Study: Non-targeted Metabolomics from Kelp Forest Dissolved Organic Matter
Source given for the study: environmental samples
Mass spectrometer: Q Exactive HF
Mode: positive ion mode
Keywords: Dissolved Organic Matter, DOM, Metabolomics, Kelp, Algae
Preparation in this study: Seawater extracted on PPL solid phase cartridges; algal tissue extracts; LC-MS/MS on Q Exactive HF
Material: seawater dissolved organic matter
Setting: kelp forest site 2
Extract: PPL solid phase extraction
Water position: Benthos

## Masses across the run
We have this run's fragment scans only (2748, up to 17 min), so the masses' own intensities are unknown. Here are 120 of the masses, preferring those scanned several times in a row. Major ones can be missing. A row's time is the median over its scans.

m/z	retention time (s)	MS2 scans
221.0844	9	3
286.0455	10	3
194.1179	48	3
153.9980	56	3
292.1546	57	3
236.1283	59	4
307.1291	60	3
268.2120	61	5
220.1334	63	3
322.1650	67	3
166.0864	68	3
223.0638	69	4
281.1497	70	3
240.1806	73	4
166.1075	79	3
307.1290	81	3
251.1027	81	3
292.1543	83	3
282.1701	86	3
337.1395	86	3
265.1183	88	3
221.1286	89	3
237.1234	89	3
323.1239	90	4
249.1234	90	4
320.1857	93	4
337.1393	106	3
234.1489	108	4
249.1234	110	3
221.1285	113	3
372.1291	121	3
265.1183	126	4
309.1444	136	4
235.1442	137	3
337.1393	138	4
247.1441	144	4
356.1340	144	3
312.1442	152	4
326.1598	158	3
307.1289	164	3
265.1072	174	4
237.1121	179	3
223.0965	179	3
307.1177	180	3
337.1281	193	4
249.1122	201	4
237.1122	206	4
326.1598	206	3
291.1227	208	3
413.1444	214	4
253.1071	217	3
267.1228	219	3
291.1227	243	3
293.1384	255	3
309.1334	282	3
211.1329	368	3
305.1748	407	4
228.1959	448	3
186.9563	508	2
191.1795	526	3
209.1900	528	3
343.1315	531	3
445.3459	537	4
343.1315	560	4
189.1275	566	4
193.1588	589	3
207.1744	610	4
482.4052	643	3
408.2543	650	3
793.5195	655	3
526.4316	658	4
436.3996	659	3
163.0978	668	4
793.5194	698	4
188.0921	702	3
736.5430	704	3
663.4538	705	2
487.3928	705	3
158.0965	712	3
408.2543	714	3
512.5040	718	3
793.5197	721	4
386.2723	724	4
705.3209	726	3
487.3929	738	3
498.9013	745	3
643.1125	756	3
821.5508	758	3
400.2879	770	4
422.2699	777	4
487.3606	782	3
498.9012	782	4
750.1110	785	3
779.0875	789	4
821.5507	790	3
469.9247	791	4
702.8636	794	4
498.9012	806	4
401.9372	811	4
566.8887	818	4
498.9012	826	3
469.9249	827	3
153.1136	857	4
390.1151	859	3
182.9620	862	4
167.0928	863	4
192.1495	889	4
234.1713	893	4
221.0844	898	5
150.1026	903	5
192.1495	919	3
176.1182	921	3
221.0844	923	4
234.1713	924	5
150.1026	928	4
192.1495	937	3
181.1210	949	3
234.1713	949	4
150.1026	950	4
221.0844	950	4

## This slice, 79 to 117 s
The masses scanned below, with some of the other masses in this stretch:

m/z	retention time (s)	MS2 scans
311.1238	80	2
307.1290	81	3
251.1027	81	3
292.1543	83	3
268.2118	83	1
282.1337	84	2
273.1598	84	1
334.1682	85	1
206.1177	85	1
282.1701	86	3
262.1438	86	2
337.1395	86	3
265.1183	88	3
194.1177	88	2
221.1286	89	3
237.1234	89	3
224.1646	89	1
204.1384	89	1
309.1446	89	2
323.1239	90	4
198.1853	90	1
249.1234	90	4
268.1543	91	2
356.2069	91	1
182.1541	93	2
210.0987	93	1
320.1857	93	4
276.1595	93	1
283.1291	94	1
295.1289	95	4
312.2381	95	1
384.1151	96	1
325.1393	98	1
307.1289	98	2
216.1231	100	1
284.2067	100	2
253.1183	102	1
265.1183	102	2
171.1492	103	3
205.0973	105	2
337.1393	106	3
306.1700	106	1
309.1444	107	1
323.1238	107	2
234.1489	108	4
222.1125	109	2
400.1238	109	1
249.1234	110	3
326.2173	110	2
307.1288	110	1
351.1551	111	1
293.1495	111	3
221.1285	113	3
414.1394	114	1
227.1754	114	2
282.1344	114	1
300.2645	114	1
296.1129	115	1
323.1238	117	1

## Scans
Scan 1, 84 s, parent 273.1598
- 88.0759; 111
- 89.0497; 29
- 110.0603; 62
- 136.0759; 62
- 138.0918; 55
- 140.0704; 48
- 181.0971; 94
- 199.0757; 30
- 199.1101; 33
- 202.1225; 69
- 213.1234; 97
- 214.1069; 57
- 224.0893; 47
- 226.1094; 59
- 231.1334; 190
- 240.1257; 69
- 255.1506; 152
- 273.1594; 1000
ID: Ion formula probably C16H21N2O2+. This ion alone may not settle the call.
Fragment ions: 88.0759 C4H10NO+; 110.0603 C6H8NO+; 136.0759 C8H10NO+; 138.0918 C8H12NO+; 140.0704 C7H10NO2+; 181.0971 C9H13N2O2+ loss of C7H8; 199.0757 C13H11O2+ loss of C3H10N2; 202.1225 C13H16NO+ loss of C3H5NO; 240.1257 C15H16N2O+•; 255.1506 C16H19N2O+ loss of H2O; 273.1594 C16H21N2O2+ (precursor)

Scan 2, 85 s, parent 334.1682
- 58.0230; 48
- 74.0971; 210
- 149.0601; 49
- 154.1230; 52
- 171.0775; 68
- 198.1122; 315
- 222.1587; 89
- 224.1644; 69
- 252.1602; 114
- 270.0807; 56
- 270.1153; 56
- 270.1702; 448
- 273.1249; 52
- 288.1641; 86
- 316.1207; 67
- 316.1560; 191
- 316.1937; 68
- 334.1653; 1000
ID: Mass differences fit CH2O2 to 288.1641. Small ions: 154.1230 C9H16NO+, 74.0971 C4H12N+.

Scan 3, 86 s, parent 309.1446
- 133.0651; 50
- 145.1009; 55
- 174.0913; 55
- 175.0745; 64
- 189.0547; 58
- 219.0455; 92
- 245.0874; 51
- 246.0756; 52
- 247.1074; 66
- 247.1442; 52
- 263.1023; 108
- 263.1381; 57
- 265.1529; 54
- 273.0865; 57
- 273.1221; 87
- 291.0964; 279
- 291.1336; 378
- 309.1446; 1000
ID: C15H21N2O5+; most likely C15H20N2O5 as [M+H]+. No structure assigned.

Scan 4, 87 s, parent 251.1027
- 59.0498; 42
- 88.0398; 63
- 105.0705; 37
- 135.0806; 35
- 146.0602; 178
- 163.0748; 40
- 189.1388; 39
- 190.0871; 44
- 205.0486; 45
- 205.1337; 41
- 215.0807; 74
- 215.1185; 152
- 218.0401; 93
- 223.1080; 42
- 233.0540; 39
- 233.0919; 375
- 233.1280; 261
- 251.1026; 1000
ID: Ion formula C12H15N2O4+; adduct and structure open.
Fragment ions: 59.0498 C3H7O+; 88.0398 C3H6NO2+; 105.0705 C8H9+; 135.0806 C9H11O+; 146.0602 C9H8NO+; 163.0748 C10H11O2+ loss of C2H4N2O2; 190.0871 C11H12NO2+ loss of CH3NO2; 223.1080 C11H15N2O3+ loss of CO; 233.0919 C12H13N2O3+ loss of H2O; 251.1026 C12H15N2O4+ (precursor)

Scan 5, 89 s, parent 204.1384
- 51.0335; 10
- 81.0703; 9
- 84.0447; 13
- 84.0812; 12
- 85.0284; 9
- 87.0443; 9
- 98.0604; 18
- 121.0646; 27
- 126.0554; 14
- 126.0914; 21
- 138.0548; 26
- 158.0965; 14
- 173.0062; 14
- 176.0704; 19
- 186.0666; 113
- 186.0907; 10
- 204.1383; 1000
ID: Ion formula probably C13H18NO+. This scan alone may not settle the call.

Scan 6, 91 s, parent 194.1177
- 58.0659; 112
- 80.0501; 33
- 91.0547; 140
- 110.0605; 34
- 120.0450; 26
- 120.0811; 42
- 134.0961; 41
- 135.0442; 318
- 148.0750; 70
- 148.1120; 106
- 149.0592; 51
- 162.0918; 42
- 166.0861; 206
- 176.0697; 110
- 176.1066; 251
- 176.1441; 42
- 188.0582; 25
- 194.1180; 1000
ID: Ion formula C11H16NO2+; adduct and structure open. Possibly formed in the source.
Fragment ions: 58.0659 C3H8N+; 80.0501 C5H6N+; 91.0547 C7H7+; 110.0605 C6H8NO+ loss of C5H8O; 120.0450 C7H6NO+ loss of C4H10O; 120.0811 C8H10N+ loss of C3H6O2; 134.0961 C9H12N+ loss of C2H4O2; 135.0442 C8H7O2+ loss of C3H9N; 148.1120 C10H14N+ loss of CH2O2; 149.0592 C9H9O2+ loss of C2H7N; 162.0918 C10H12NO+ loss of CH4O; 166.0861 C9H12NO2+ loss of C2H4; 176.1066 C11H14NO+ loss of H2O; 194.1180 C11H16NO2+ (precursor)

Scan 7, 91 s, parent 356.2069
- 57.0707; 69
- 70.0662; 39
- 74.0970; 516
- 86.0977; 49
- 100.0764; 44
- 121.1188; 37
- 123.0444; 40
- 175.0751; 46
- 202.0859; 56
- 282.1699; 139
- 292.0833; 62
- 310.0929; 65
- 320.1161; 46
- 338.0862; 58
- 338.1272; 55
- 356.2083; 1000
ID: Reads as calcium adduct ion (CaC12H34N3O6+).

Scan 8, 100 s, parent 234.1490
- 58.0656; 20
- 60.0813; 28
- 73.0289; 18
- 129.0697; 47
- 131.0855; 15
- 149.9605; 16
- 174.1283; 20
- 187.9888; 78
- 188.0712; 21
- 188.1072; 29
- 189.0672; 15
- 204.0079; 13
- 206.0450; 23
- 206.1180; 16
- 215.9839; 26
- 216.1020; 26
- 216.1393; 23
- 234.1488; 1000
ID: Ion formula C14H20NO2+; adduct and structure open. This scan alone may not settle the call.

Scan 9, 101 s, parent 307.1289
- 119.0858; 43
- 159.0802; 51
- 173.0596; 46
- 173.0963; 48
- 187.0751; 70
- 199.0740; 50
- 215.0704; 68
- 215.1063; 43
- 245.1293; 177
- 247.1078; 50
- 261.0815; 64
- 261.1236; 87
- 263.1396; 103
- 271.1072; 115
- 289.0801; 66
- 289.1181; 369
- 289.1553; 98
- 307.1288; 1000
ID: Ion formula C15H19N2O5+; adduct and structure open. This scan alone may not settle the call.
Fragment ions: 119.0858 C9H11+; 159.0802 C11H11O+; 173.0596 C11H9O2+; 173.0963 C12H13O+; 187.0751 C12H11O2+; 215.0704 C13H11O3+ loss of C2H8N2O2; 215.1063 C14H15O2+ loss of CH4N2O3; 245.1293 C14H17N2O2+ loss of CH2O3; 247.1078 C13H15N2O3+ loss of C2H4O2; 261.1236 C14H17N2O3+ loss of CH2O2; 263.1396 C14H19N2O3+ loss of CO2; 289.1181 C15H17N2O4+ loss of H2O; 307.1288 C15H19N2O5+ (precursor)

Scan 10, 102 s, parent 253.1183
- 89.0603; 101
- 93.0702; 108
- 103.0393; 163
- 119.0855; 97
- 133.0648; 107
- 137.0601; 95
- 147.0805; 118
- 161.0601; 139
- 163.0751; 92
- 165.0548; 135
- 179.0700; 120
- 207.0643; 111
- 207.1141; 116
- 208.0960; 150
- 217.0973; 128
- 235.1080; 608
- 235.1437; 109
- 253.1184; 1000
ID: Ion formula C12H17N2O4+; adduct and structure open.
Fragment ions: 89.0603 C4H9O2+; 93.0702 C7H9+; 103.0393 C4H7O3+; 119.0855 C9H11+; 133.0648 C9H9O+; 137.0601 C8H9O2+; 147.0805 C10H11O+; 161.0601 C10H9O2+ loss of C2H8N2O2; 163.0751 C10H11O2+ loss of C2H6N2O2; 165.0548 C9H9O3+ loss of C3H8N2O; 179.0700 C10H11O3+ loss of C2H6N2O; 207.1141 C11H15N2O2+ loss of CH2O2; 217.0973 C12H13N2O2+ loss of 2 H2O; 235.1080 C12H15N2O3+ loss of H2O; 253.1184 C12H17N2O4+ (precursor)
Ranked candidates for C12H16N2O4 [M+H]+: 3-ethyl-2,5-pyrazinedipropanoic acid, CCc1nc(CCC(=O)O)cnc1CCC(=O)O: 6%; H-Beta-Ala-Tyr-OH, NCCC(=O)NC(Cc1ccc(O)cc1)C(=O)O: 4%; other: 90%

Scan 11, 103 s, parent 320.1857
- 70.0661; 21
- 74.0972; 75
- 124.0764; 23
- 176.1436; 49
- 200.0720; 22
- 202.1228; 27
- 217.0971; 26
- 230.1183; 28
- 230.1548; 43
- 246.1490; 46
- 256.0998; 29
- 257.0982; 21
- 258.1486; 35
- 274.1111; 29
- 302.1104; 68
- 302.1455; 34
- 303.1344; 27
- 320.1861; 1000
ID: Ion formula probably C18H26NO4+.

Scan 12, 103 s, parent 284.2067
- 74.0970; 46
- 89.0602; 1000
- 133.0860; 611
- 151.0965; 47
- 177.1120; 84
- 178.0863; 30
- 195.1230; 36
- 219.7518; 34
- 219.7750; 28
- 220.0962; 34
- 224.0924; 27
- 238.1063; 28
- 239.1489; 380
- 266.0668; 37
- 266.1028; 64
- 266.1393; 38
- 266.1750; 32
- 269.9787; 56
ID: C12H30NO6+; most likely C12H26O6 as [M+NH4]+. No structure assigned.
Fragment ions: 89.0602 C4H9O2+; 133.0860 C6H13O3+; 151.0965 C6H15O4+; 239.1489 C10H23O6+ loss of C2H7N
Ranked candidates for C12H26O6 [M+NH4]+: 3,6,9,12,15-Pentaoxaheptadecan-1-ol, CCOCCOCCOCCOCCOCCO: 41%; other: 59%

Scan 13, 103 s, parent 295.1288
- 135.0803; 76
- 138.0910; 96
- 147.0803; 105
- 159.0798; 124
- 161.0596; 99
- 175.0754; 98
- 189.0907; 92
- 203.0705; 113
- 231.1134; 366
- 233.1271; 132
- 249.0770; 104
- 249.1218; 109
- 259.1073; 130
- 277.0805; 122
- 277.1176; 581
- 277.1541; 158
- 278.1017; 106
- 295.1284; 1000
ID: Ion formula C14H19N2O5+; adduct and structure open.
Fragment ions: 135.0803 C9H11O+; 138.0910 C8H12NO+; 147.0803 C10H11O+; 161.0596 C10H9O2+; 175.0754 C11H11O2+; 189.0907 C12H13O2+; 203.0705 C12H11O3+ loss of C2H8N2O2; 231.1134 C13H15N2O2+ loss of CH2O2 + H2O; 249.0770 C13H13O5+ loss of CH6N2; 295.1284 C14H19N2O5+ (precursor)

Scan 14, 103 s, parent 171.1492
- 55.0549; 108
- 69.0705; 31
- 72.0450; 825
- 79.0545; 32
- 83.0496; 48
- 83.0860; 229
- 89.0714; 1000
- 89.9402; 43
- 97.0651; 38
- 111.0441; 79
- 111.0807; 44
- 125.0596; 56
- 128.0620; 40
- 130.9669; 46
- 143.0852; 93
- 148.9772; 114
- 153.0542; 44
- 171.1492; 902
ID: C9H19N2O+; most likely C9H18N2O as [M+H]+. No structure assigned.
Fragment ions: 55.0549 C4H7+; 72.0450 C3H6NO+ loss of C6H13N; 83.0496 C5H7O+ loss of C4H12N2; 83.0860 C6H11+ loss of C3H8N2O; 89.0714 C3H9N2O+ loss of C6H10; 111.0807 C7H11O+ loss of C2H8N2; 171.1492 C9H19N2O+ (precursor)
Ranked candidates for C9H18N2O [M+H]+: 3-Cyclohexyl-1,1-dimethylurea, CN(C)C(=O)NC1CCCCC1: 14%; other: 86%

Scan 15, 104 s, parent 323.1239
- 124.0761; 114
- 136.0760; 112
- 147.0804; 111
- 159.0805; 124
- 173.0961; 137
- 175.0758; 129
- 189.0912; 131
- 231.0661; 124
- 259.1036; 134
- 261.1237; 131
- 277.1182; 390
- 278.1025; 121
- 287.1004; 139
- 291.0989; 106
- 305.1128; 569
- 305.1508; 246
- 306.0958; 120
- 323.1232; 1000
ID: Ion formula C15H19N2O6+; adduct and structure open.
Fragment ions: 124.0761 C7H10NO+; 136.0760 C8H10NO+; 147.0804 C10H11O+; 159.0805 C11H11O+; 173.0961 C12H13O+; 175.0758 C11H11O2+; 189.0912 C12H13O2+; 231.0661 C13H11O4+ loss of C2H8N2O2; 261.1237 C14H17N2O3+ loss of CH2O3; 277.1182 C14H17N2O4+ loss of CH2O2; 278.1025 C14H16NO5+ loss of CH3NO; 291.0989 C14H15N2O5+ loss of CH4O; 323.1232 C15H19N2O6+ (precursor)

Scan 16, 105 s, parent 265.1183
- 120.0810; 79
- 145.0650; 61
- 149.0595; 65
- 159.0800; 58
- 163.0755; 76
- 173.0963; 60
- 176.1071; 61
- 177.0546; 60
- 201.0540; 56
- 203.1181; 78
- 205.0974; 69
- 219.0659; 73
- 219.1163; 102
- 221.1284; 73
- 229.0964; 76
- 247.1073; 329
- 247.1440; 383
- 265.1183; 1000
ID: C13H17N2O4+; most likely C13H16N2O4 as [M+H]+. No structure assigned.
Fragment ions: 120.0810 C8H10N+; 145.0650 C10H9O+; 149.0595 C9H9O2+; 159.0800 C11H11O+; 163.0755 C10H11O2+; 173.0963 C12H13O+ loss of CH4N2O3; 176.1071 C11H14NO+ loss of C2H3NO3; 177.0546 C10H9O3+ loss of C3H8N2O; 203.1181 C12H15N2O+ loss of CH2O3; 205.0974 C11H13N2O2+ loss of C2H4O2; 219.0659 C12H11O4+ loss of CH6N2; 221.1284 C12H17N2O2+ loss of CO2; 265.1183 C13H17N2O4+ (precursor)

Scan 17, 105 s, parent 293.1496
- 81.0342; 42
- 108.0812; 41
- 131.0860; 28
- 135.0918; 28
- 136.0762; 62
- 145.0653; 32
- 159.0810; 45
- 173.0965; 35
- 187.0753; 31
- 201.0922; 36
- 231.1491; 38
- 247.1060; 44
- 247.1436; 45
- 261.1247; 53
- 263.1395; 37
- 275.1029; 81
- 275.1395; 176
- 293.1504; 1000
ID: Ion formula C15H21N2O4+; adduct and structure open. This scan alone may not settle the call.
Fragment ions: 81.0342 C5H5O+; 108.0812 C7H10N+; 131.0860 C10H11+; 135.0918 C8H11N2+; 136.0762 C8H10NO+; 145.0653 C10H9O+; 159.0810 C11H11O+; 173.0965 C12H13O+; 187.0753 C12H11O2+; 201.0922 C13H13O2+ loss of C2H8N2O2; 231.1491 C14H19N2O+ loss of CH2O3; 261.1247 C14H17N2O3+ loss of CH4O; 263.1395 C14H19N2O3+ loss of CH2O; 275.1395 C15H19N2O3+ loss of H2O; 293.1504 C15H21N2O4+ (precursor)

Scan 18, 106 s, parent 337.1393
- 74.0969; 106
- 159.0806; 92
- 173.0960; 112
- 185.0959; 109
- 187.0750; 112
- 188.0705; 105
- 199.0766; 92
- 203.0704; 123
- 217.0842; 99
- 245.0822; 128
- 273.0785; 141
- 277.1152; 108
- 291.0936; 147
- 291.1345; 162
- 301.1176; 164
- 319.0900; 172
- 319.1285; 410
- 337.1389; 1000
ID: Ion formula probably C16H21N2O6+.

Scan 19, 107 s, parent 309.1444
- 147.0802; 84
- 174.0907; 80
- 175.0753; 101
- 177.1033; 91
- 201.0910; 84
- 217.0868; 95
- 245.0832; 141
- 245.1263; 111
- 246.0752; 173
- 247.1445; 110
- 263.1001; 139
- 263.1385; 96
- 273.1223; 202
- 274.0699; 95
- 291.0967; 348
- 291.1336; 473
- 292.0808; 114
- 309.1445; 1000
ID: Ion formula probably C15H21N2O5+.

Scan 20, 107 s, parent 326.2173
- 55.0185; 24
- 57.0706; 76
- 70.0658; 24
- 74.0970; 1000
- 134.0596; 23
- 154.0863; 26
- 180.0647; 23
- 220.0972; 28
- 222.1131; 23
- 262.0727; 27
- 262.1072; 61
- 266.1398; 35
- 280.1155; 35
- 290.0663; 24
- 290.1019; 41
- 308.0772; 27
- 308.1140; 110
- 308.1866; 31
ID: Small ions: 74.0970 C4H12N+. Tentative formulas, best first: C14H32NO7+, score 0.24.

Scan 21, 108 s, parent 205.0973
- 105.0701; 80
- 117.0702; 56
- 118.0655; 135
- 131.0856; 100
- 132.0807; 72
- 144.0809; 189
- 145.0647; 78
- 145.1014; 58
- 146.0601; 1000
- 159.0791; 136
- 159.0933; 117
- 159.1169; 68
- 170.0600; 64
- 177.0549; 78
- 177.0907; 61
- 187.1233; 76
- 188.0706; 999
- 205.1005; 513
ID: Formula C11H12N2O2, ion [M+H]+. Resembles Tryptophan (O=C(O)C(N)Cc1c[nH]c2ccccc12) but not peak for peak; possibly an isomer. Ambiguous: O=C(O)CNCc1c[nH]c2ccccc12 fits too.
Fragment ions: 118.0655 C8H8N+ loss of C3H5NO2; 132.0807 C9H10N+ loss of C2H3NO2; 144.0809 C10H10N+ loss of CH3NO2; 146.0601 C9H8NO+ loss of C2H5NO; 170.0600 C11H8NO+ loss of H2O + NH3; 188.0706 C11H10NO2+ loss of NH3

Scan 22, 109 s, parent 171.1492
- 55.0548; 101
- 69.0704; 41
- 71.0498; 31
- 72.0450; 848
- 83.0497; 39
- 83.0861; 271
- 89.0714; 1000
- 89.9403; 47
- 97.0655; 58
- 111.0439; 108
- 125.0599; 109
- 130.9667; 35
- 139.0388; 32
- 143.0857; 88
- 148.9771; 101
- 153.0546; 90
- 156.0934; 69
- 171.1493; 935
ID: Tentatively 3-Cyclohexyl-1,1-dimethylurea, CN(C)C(=O)NC1CCCCC1 or a related isomer (C9H18N2O, [M+H]+).
Fragment ions: 55.0548 C4H7+; 69.0704 C5H9+; 72.0450 C3H6NO+ loss of C6H13N; 83.0861 C6H11+ loss of C3H8N2O; 89.0714 C3H9N2O+ loss of C6H10; 97.0655 C6H9O+ loss of C3H10N2; 171.1493 C9H19N2O+ (precursor)
Ranked candidates for C9H18N2O [M+H]+: 3-Cyclohexyl-1,1-dimethylurea, CN(C)C(=O)NC1CCCCC1: 39%; other: 61%

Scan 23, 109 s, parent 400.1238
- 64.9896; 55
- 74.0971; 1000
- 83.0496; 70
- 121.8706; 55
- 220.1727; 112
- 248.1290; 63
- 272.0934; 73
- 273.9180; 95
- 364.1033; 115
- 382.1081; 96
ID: Mass differences fit 2 H2O to 364.1033. Tentative formulas, best first: C17H22NO10+, score 0.72. Under C17H22NO10+: fragment formulas: 364.1033 C17H18NO8+, 272.0934 C15H14NO4+, 248.1290 C14H18NO3+, 83.0496 C5H7O+.

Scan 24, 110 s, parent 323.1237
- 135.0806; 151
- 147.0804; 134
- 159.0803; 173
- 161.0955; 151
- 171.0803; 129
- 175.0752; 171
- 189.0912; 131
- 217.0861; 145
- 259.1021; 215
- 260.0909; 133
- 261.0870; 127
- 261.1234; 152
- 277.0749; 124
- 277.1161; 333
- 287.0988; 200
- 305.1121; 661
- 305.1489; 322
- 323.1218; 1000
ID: Small ions: 147.0804 C10H11O+, 135.0806 C9H11O+.

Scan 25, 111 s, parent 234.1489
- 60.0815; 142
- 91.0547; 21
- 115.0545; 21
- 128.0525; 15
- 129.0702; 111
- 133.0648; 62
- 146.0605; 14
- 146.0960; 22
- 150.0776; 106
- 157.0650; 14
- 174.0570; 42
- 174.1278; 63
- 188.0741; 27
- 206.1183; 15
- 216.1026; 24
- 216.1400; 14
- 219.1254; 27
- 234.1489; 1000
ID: Ion formula C14H20NO2+; adduct and structure open.
Fragment ions: 60.0815 C3H10N+; 91.0547 C7H7+; 115.0545 C9H7+; 129.0702 C10H9+; 133.0648 C9H9O+; 146.0605 C9H8NO+ loss of C5H12O; 146.0960 C10H12N+ loss of C4H8O2; 157.0650 C11H9O+; 174.1278 C12H16N+ loss of C2H4O2; 206.1183 C12H16NO2+ loss of C2H4; 219.1254 C13H17NO2+•; 234.1489 C14H20NO2+ (precursor)

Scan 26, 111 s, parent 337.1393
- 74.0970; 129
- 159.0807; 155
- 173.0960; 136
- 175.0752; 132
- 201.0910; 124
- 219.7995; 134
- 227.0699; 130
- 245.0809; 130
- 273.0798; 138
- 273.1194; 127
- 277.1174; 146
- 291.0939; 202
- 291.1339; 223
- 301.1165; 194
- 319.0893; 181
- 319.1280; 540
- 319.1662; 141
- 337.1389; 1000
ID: C16H21N2O6+; most likely C16H20N2O6 as [M+H]+. No structure assigned. This scan alone may not settle the call.
Fragment ions: 74.0970 C4H12N+; 159.0807 C11H11O+; 173.0960 C12H13O+; 175.0752 C11H11O2+; 201.0910 C13H13O2+; 227.0699 C14H11O3+; 245.0809 C14H13O4+ loss of C2H8N2O2; 291.1339 C15H19N2O4+ loss of CH2O2; 337.1389 C16H21N2O6+ (precursor)

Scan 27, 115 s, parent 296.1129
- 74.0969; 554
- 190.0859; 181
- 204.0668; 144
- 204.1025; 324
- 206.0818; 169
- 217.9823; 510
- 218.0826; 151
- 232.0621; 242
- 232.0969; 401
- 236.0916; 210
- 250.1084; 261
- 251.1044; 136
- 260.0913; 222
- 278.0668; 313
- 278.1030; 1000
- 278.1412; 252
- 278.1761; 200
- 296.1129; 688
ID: C14H18NO6+; most likely C14H17NO6 as [M+H]+. No structure assigned.
Fragment ions: 74.0969 C4H12N+; 190.0859 C11H12NO2+; 204.0668 C11H10NO3+ loss of C3H8O3; 204.1025 C12H14NO2+ loss of C2H4O4; 206.0818 C11H12NO3+ loss of C3H6O3; 218.0826 C12H12NO3+ loss of C2H6O3; 232.0969 C13H14NO3+ loss of CH2O2 + H2O; 236.0916 C12H14NO4+ loss of C2H4O2; 250.1084 C13H16NO4+ loss of CH2O2; 278.1030 C14H16NO5+ loss of H2O; 296.1129 C14H18NO6+ (precursor)
Ranked candidates for C14H17NO6 [M+H]+: CCC=C1C=CC(=O)C(O)C12C(=O)N(C=O)C(C)(O)C2O: 15%; O=C(O)CCC(C(=O)O)N1C(=O)C2C3CCC(C3)C2C1=O: 7%; other: 78%

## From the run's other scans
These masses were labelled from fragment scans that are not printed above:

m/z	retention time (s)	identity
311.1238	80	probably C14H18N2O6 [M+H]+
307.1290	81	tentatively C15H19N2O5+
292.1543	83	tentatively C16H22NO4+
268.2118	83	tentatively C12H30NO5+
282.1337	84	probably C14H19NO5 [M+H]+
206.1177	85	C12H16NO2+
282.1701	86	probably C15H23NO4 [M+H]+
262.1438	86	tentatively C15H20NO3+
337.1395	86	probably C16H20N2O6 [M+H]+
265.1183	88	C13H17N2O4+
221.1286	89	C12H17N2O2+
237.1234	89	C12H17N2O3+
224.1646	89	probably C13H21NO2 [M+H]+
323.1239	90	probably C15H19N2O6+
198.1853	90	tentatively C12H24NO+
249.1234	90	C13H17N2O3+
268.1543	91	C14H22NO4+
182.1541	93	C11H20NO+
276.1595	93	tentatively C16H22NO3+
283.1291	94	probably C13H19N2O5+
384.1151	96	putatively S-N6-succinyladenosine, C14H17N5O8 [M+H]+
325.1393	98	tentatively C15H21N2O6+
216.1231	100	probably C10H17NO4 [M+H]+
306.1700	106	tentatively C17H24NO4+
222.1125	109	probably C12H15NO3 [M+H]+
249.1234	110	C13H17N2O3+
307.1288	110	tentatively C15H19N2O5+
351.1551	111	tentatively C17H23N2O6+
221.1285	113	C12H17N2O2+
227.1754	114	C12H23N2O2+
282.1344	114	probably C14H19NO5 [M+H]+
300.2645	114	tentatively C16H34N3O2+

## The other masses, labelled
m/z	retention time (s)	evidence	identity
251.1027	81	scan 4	C12H15N2O4+
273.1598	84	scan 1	tentatively C16H21N2O2+
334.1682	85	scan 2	no label
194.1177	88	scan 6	C11H16NO2+
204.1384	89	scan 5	tentatively C13H18NO+
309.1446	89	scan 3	probably C15H20N2O5 [M+H]+
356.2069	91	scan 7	probably a calcium adduct ion
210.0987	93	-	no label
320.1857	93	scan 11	tentatively C18H26NO4+
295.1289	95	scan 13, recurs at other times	C14H19N2O5+ (perhaps background, or a peak's tail)
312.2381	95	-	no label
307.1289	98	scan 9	probably C15H19N2O5+
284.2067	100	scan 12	probably C12H26O6 [M+NH4]+, in a PEG-type series, so probably a contaminant
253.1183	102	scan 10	C12H17N2O4+
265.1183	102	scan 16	probably C13H16N2O4 [M+H]+
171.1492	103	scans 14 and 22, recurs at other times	tentatively 3-Cyclohexyl-1,1-dimethylurea or an isomer, C9H18N2O [M+H]+ (perhaps background, or a peak's tail)
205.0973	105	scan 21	tentatively Tryptophan or an isomer, C11H12N2O2 [M+H]+
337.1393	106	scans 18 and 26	probably C16H20N2O6 [M+H]+
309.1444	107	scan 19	tentatively C15H21N2O5+
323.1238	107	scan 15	C15H19N2O6+
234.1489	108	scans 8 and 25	probably C14H20NO2+
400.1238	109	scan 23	no label
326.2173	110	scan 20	no label
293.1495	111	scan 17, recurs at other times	probably C15H21N2O4+ (perhaps background, or a peak's tail)
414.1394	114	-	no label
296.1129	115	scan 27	probably C14H17NO6 [M+H]+
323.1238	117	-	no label